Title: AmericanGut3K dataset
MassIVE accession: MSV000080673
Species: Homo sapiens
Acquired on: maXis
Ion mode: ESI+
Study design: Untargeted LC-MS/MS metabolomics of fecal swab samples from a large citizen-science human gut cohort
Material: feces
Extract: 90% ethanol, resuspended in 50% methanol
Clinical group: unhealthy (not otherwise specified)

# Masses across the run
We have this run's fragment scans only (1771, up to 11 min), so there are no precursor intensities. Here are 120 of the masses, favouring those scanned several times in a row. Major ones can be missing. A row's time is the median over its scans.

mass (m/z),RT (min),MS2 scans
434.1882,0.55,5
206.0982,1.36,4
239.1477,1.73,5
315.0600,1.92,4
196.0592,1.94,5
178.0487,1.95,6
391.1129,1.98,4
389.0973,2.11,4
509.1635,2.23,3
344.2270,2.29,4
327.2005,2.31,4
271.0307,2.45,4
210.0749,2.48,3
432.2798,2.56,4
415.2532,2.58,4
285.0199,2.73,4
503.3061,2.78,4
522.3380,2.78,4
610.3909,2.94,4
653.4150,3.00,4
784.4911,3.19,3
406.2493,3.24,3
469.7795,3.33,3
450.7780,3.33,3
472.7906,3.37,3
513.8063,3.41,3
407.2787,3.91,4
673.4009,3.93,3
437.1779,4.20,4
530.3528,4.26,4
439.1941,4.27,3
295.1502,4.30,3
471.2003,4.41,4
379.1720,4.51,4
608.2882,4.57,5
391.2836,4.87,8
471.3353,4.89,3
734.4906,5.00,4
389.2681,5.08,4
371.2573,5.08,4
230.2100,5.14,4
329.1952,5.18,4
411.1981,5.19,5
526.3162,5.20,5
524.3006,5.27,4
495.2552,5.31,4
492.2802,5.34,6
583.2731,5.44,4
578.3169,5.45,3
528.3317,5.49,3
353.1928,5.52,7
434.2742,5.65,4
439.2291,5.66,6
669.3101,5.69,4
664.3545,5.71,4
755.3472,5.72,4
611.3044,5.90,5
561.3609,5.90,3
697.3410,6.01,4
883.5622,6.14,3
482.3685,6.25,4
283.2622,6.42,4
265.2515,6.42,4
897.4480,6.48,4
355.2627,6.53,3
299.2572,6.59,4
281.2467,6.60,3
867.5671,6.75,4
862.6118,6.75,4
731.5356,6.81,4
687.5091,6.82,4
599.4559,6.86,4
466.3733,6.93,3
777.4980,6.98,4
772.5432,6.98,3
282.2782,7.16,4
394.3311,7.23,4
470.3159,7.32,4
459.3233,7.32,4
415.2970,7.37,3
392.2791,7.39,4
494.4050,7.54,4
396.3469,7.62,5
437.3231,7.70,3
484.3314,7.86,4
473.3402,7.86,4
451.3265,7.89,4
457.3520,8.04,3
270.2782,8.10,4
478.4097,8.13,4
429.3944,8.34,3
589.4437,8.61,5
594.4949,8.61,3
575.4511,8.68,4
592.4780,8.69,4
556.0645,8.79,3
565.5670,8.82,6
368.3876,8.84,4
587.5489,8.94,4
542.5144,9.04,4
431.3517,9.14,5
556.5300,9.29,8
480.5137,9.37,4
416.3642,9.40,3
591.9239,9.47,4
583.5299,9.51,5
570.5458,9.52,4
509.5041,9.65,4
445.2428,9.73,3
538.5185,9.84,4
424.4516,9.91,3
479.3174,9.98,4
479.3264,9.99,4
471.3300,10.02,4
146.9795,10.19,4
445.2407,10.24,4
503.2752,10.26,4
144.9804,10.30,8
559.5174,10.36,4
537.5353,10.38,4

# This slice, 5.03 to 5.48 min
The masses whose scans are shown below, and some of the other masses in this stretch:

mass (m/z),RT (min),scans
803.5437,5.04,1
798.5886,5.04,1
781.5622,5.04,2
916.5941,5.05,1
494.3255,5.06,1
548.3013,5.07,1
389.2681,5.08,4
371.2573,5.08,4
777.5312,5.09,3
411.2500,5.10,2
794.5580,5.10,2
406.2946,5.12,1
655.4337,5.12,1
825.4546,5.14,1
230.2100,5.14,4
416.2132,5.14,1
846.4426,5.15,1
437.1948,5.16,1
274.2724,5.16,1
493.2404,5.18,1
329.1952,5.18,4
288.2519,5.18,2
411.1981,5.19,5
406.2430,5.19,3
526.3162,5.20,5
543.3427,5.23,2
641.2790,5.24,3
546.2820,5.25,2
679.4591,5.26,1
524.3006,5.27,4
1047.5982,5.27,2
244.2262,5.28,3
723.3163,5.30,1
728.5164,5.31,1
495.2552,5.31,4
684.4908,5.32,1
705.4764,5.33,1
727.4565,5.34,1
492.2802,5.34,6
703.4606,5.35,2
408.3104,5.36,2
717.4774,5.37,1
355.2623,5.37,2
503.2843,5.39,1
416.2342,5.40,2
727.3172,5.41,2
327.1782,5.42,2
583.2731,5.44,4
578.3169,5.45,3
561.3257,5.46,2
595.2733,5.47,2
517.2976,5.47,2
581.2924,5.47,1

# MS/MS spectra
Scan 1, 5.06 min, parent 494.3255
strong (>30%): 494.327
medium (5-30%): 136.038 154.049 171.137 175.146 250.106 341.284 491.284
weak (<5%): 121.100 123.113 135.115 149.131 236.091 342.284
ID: Fragments with one fitting formula: 154.049 C7H8NO3+, 149.131 C11H17+, 121.100 C9H13+. No formula scored well. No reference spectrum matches.

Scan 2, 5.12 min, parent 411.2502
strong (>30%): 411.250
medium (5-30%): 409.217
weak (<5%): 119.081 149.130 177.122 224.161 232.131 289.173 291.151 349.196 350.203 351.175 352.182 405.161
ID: Best ion formula, uncertain: C24H36NaO4+. This scan alone may not settle the call.

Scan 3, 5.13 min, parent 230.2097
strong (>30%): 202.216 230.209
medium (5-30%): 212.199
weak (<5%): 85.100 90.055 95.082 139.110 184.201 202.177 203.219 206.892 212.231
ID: Ion formula C13H28NO2+; adduct and structure open. This scan alone may not settle the call.

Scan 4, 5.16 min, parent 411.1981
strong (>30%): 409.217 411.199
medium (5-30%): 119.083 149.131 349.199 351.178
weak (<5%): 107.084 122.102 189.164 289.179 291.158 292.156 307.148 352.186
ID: Ion formula C19H32NaO8+; adduct and structure open. This scan alone may not settle the call.
Annotated peaks: 411.199 C19H32NaO8+ precursor | 352.186 C19H28O6+• | 351.178 C19H27O6+ | 291.158 C17H23O4+ | 289.179 C18H25O3+ | 149.131 C11H17+

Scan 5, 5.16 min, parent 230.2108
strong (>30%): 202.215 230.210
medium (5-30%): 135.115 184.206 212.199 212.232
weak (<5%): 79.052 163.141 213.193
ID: Likely formula C13H27NO2 ([M+H]+, ion C13H28NO2+). This scan alone may not settle the call.
Annotated peaks: 230.210 C13H28NO2+ precursor | 212.199 C13H26NO+ (loss of H2O) | 202.215 C12H28NO+ (loss of CO)

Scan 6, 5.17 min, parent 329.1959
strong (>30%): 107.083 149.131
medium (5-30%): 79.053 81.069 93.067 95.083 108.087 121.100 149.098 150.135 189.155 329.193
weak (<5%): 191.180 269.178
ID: Likely formula C17H28O6 ([M+H]+, ion C17H29O6+). This scan alone may not settle the call.
Annotated peaks: 329.193 C17H29O6+ precursor | 149.131 C11H17+ (loss of C6H12O6) | 121.100 C9H13+ | 81.069 C6H9+

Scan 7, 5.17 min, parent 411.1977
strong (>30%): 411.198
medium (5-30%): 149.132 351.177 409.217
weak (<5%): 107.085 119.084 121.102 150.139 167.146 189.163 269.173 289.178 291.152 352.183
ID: Likely formula C19H32O8 ([M+Na]+, ion C19H32NaO8+). Likely class: Carboxylic acids and derivatives.
Annotated peaks: 411.198 C19H32NaO8+ precursor | 289.178 C18H25O3+ | 269.173 C15H25O4+ (loss of C4H7NaO4) | 189.163 C14H21+ | 149.132 C11H17+ | 107.085 C8H11+

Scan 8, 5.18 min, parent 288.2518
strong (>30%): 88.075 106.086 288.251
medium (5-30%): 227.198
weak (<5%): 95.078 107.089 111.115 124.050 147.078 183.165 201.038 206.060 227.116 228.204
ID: [M+H]+ of C16H33NO3; a weak lead is CCCCCCCCCCCCCNC(CO)C(=O)O or something close to it. This scan alone may not settle the call.
Annotated peaks: 288.251 C16H34NO3+ precursor | 106.086 C4H12NO2+ (loss of C12H22O) | 88.075 C4H10NO+
Chance of each structure for C16H33NO3 [M+H]+: 0.09 CCCCCCCCCCCCCNC(CO)C(=O)O | 0.06 2-(dodecylamino)-4-hydroxybutanoic acid, CCCCCCCCCCCCNC(CCO)C(=O)O | 0.85 none of these

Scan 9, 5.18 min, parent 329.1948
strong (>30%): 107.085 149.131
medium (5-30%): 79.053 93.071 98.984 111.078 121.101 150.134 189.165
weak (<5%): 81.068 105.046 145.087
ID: Likely formula C17H28O6 ([M+H]+, ion C17H29O6+). This scan alone may not settle the call.
Annotated peaks: 149.131 C11H17+ (loss of C6H12O6) | 121.101 C9H13+ | 107.085 C8H11+

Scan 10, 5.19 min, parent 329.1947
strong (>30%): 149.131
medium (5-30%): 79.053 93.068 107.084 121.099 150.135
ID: Ion formula C17H29O6+; adduct and structure open. This scan alone may not settle the call.
Annotated peaks: 149.131 C11H17+ (loss of C6H12O6) | 107.084 C8H11+ | 93.068 C7H9+ | 79.053 C6H7+

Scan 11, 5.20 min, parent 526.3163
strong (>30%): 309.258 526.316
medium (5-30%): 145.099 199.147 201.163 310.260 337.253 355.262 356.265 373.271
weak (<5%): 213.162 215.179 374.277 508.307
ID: Best ion formula, uncertain: C31H44NO6+. This scan alone may not settle the call.
Annotated peaks: 526.316 C31H44NO6+ precursor | 373.271 C24H37O3+ (loss of C7H7NO3) | 355.262 C24H35O2+ (loss of C7H9NO4) | 215.179 C16H23+ | 213.162 C16H21+ | 201.163 C15H21+ | 199.147 C15H19+ | 145.099 C11H13+

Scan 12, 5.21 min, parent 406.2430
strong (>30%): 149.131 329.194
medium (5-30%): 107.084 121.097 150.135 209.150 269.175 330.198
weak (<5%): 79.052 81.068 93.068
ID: Comes out with scan 7, and the two masses fit one molecule, C19H32O8, as [M+Na]+ there and [M+NH4]+ here. So this ion is probably C19H36NO8+.
Annotated peaks: 329.194 C17H29O6+ (loss of C2H7NO2) | 149.131 C11H17+ | 107.084 C8H11+ | 81.068 C6H9+

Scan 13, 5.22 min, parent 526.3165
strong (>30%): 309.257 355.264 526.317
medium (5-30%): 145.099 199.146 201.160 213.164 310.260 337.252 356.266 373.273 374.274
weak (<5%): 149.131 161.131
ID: Fragments with one fitting formula: 161.131 C12H17+. No formula scored well. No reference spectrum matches.

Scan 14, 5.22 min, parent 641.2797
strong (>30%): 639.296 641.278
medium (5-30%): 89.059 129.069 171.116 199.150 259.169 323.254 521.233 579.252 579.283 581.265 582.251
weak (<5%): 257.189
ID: Fragments with one fitting formula: 171.116 C13H15+, 129.069 C10H9+, 89.059 C4H9O2+. No formula scored well. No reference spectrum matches.

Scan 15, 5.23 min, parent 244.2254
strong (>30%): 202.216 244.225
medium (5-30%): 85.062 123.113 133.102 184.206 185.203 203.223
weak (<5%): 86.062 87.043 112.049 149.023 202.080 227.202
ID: Ion formula C14H30NO2+; adduct and structure open. This scan alone may not settle the call.
Annotated peaks: 244.225 C14H30NO2+ precursor | 202.216 C12H28NO+ (loss of C2H2O) | 184.206 C12H26N+ (loss of C2H4O2) | 87.043 C4H7O2+ (loss of C10H23N)

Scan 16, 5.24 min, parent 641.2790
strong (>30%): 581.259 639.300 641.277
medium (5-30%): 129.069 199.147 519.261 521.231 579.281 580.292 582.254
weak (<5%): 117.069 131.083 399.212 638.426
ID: Fragments with one fitting formula: 129.069 C10H9+, 117.069 C9H9+. No formula scored well. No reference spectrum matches.

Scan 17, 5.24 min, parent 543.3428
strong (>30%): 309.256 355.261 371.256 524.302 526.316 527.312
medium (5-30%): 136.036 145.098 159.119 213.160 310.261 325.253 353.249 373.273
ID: Best ion formula, uncertain: C31H47N2O6+. This scan alone may not settle the call.

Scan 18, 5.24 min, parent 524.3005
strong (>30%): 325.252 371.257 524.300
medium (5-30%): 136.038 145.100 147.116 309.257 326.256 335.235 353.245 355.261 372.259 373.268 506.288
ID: Best ion formula, uncertain: C31H42NO6+. This scan alone may not settle the call.
Annotated peaks: 524.300 C31H42NO6+ precursor | 506.288 C31H40NO5+ (loss of H2O) | 371.257 C24H35O3+ (loss of C7H7NO3) | 355.261 C24H35O2+ (loss of C7H7NO4) | 353.245 C24H33O2+ (loss of C7H9NO4) | 335.235 C24H31O+ (loss of C7H11NO5) | 325.252 C23H33O+ (loss of C8H9NO5) | 309.257 C23H33+ | 147.116 C11H15+ | 145.100 C11H13+ | 136.038 C7H6NO2+

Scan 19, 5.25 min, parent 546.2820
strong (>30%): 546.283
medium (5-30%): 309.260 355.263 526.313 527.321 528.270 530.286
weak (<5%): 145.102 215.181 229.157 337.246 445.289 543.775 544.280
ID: Precursor loses H2O to 528.270. No formula scored well. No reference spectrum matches.

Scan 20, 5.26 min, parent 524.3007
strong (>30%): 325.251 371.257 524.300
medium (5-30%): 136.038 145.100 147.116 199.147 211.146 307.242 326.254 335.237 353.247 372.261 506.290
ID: Best ion formula, uncertain: C31H42NO6+. This scan alone may not settle the call.
Annotated peaks: 524.300 C31H42NO6+ precursor | 371.257 C24H35O3+ (loss of C7H7NO3) | 353.247 C24H33O2+ (loss of C7H9NO4) | 325.251 C23H33O+ (loss of C8H9NO5) | 211.146 C16H19+ | 199.147 C15H19+ | 147.116 C11H15+ | 145.100 C11H13+ | 136.038 C7H6NO2+

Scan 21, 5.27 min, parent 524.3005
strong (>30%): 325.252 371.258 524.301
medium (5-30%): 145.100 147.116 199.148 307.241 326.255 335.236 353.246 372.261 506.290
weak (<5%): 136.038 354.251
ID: Best ion formula, uncertain: C31H42NO6+. This scan alone may not settle the call.
Annotated peaks: 524.301 C31H42NO6+ precursor | 353.246 C24H33O2+ (loss of C7H9NO4) | 335.236 C24H31O+ (loss of C7H11NO5) | 325.252 C23H33O+ (loss of C8H9NO5) | 307.241 C23H31+ | 199.148 C15H19+ | 147.116 C11H15+ | 145.100 C11H13+ | 136.038 C7H6NO2+

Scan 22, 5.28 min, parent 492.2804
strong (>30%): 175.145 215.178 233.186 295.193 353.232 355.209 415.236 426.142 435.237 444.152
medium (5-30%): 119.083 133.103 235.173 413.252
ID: Best ion formula, uncertain: C23H42NO10+. This scan alone may not settle the call. Some main peaks are unassigned, so the spectrum may be mixed.

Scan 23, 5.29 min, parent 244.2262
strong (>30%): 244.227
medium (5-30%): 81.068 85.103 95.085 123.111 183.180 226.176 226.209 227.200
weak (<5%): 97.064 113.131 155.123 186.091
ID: Ion formula C14H30NO2+; adduct and structure open.

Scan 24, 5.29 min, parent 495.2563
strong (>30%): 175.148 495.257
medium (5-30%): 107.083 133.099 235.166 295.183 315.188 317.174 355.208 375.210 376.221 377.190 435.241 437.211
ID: No formula scored well. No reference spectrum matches.

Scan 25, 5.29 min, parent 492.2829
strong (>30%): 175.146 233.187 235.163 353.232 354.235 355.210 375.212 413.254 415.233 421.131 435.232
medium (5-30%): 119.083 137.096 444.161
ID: No formula scored well. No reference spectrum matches.

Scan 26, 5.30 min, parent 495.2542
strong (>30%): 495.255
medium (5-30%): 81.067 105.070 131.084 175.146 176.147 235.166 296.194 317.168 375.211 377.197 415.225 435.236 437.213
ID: Best ion formula, uncertain: C24H40NaO9+.

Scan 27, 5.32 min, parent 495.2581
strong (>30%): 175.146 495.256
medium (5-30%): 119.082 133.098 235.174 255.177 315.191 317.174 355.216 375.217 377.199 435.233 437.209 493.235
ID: Best ion formula, uncertain: C24H40NaO9+. This scan alone may not settle the call.

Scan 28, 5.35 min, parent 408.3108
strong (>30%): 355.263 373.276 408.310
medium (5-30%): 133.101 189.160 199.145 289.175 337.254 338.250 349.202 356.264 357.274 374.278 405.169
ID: Likely formula C24H38O4 ([M+NH4]+, ion C24H42NO4+).

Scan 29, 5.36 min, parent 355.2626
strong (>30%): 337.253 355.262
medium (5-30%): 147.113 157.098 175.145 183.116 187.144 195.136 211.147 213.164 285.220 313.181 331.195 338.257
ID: Best ion formula, uncertain: C24H35O2+.

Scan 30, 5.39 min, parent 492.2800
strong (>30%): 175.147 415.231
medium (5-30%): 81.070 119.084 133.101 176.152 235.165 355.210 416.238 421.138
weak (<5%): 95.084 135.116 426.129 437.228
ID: Likely formula C23H38O10 ([M+NH4]+, ion C23H42NO10+). Likely class: Carboxylic acids and derivatives.
Annotated peaks: 415.231 C21H35O8+ (loss of C2H7NO2) | 355.210 C19H31O6+ (loss of C4H11NO4) | 175.147 C13H19+ | 135.116 C10H15+ | 133.101 C10H13+ | 119.084 C9H11+ | 81.070 C6H9+
Chance of each structure for C23H38O10 [M+NH4]+: 0.09 (4,6,7,9-tetraacetyloxy-5-propyldecan-2-yl) acetate, CCCC(C(CC(C)OC(C)=O)OC(C)=O)C(OC(C)=O)C(CC(C)OC(C)=O)OC(C)=O | 0.05 CCCC(CC(CC(CC(CC(C)OC(C)=O)OC(C)=O)OC(C)=O)OC(C)=O)OC(C)=O (in silico) | 0.86 none of these

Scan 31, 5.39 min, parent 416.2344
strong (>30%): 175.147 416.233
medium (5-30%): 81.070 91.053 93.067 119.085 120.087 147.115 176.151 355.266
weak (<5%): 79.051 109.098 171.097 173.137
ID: [M+H]+ of C23H33N3O2S; best candidate, uncertain: Cc1cc(C(C)(C)C)cc(C)c1CN1CCN(c2ccc(S(N)(=O)=O)cc2)CC1.
Annotated peaks: 416.233 C23H34N3O2S+ precursor | 175.147 C13H19+ | 147.115 C11H15+ | 119.085 C9H11+ | 91.053 C7H7+ | 81.070 C6H9+
Chance of each structure for C23H33N3O2S [M+H]+: 0.50 Cc1cc(C(C)(C)C)cc(C)c1CN1CCN(c2ccc(S(N)(=O)=O)cc2)CC1 | 0.50 none of these

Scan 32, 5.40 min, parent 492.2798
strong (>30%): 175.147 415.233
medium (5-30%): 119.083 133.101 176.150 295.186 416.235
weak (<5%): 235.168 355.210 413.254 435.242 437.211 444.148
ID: Likely formula C23H38O10 ([M+NH4]+, ion C23H42NO10+). This scan alone may not settle the call.
Annotated peaks: 355.210 C19H31O6+ (loss of C4H11NO4) | 235.168 C15H23O2+ | 175.147 C13H19+ | 133.101 C10H13+

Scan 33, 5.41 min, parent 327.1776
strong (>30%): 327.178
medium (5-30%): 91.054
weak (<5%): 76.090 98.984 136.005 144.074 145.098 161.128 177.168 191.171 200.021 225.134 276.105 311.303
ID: Fragments with one fitting formula: 91.054 C7H7+. No formula scored well. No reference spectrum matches.

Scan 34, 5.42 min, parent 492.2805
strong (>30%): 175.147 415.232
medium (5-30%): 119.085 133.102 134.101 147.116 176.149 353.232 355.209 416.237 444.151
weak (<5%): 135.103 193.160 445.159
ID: Likely formula C23H38O10 ([M+NH4]+, ion C23H42NO10+). Likely class: Carboxylic acids and derivatives.
Annotated peaks: 415.232 C21H35O8+ (loss of C2H7NO2) | 355.209 C19H31O6+ (loss of C4H11NO4) | 175.147 C13H19+ | 147.116 C11H15+ | 119.085 C9H11+
Chance of each structure for C23H38O10 [M+NH4]+: 0.09 (4,6,7,9-tetraacetyloxy-5-propyldecan-2-yl) acetate, CCCC(C(CC(C)OC(C)=O)OC(C)=O)C(OC(C)=O)C(CC(C)OC(C)=O)OC(C)=O | 0.05 CCCC(CC(CC(CC(CC(C)OC(C)=O)OC(C)=O)OC(C)=O)OC(C)=O)OC(C)=O (in silico) | 0.86 none of these

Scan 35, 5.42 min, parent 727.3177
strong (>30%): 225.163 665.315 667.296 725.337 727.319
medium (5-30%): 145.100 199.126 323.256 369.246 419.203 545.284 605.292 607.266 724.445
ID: Precursor loses C2H4O2 to 667.296. Fragments with one fitting formula: 145.100 C11H13+. No formula scored well. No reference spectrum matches.

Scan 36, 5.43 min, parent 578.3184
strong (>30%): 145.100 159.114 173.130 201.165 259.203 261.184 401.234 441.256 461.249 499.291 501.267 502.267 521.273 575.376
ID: Best ion formula, uncertain: C27H48NO12+. This scan alone may not settle the call.

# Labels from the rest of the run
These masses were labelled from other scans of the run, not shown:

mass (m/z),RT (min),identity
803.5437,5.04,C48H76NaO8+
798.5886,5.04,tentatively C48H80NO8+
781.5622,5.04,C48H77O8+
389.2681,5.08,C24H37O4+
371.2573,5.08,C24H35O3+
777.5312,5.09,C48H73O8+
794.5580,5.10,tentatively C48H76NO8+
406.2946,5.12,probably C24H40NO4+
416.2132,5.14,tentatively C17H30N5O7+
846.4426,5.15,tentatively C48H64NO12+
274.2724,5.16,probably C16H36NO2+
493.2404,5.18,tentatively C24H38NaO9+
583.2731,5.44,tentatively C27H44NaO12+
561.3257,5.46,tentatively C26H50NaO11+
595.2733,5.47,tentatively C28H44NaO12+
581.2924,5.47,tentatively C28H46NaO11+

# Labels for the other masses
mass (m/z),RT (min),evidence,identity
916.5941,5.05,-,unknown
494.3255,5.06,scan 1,unknown
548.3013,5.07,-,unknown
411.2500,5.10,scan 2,tentatively C24H36NaO4+
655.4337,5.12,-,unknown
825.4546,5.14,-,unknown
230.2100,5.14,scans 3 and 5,probably C13H27NO2 [M+H]+
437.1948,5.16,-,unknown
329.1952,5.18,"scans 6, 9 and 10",probably C17H28O6 [M+H]+
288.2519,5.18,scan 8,"tentatively CCCCCCCCCCCCCNC(CO)C(=O)O or an isomer, C16H33NO3 [M+H]+"
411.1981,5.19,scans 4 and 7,probably C19H32O8 [M+Na]+
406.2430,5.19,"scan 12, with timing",probably [M+NH4]+ of the molecule that gives 411.1981 (C19H32O8)
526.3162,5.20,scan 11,tentatively C31H44NO6+
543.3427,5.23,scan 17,tentatively C31H47N2O6+
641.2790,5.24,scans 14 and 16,unknown
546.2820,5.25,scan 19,unknown
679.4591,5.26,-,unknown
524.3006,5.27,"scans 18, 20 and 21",tentatively C31H42NO6+
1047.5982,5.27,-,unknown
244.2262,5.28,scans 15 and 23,probably C14H30NO2+
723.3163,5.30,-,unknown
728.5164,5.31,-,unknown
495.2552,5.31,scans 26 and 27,tentatively C24H40NaO9+
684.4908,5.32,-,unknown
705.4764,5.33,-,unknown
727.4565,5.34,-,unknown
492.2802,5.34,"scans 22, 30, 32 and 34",probably C23H38O10 [M+NH4]+
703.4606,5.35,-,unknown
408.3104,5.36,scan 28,probably C24H38O4 [M+NH4]+
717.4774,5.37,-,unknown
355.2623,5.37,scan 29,tentatively C24H35O2+
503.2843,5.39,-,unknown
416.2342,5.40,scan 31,"tentatively Cc1cc(C(C)(C)C)cc(C)c1CN1CCN(c2ccc(S(N)(=O)=O)cc2)CC1, C23H33N3O2S [M+H]+"
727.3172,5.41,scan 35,unknown
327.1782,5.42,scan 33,unknown
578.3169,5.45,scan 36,tentatively C27H48NO12+
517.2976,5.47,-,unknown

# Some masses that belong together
- At 5.19 min, 2 masses probably come from one molecule, C19H32O8: 411.1981 [M+Na]+ and 406.2430 [M+NH4]+.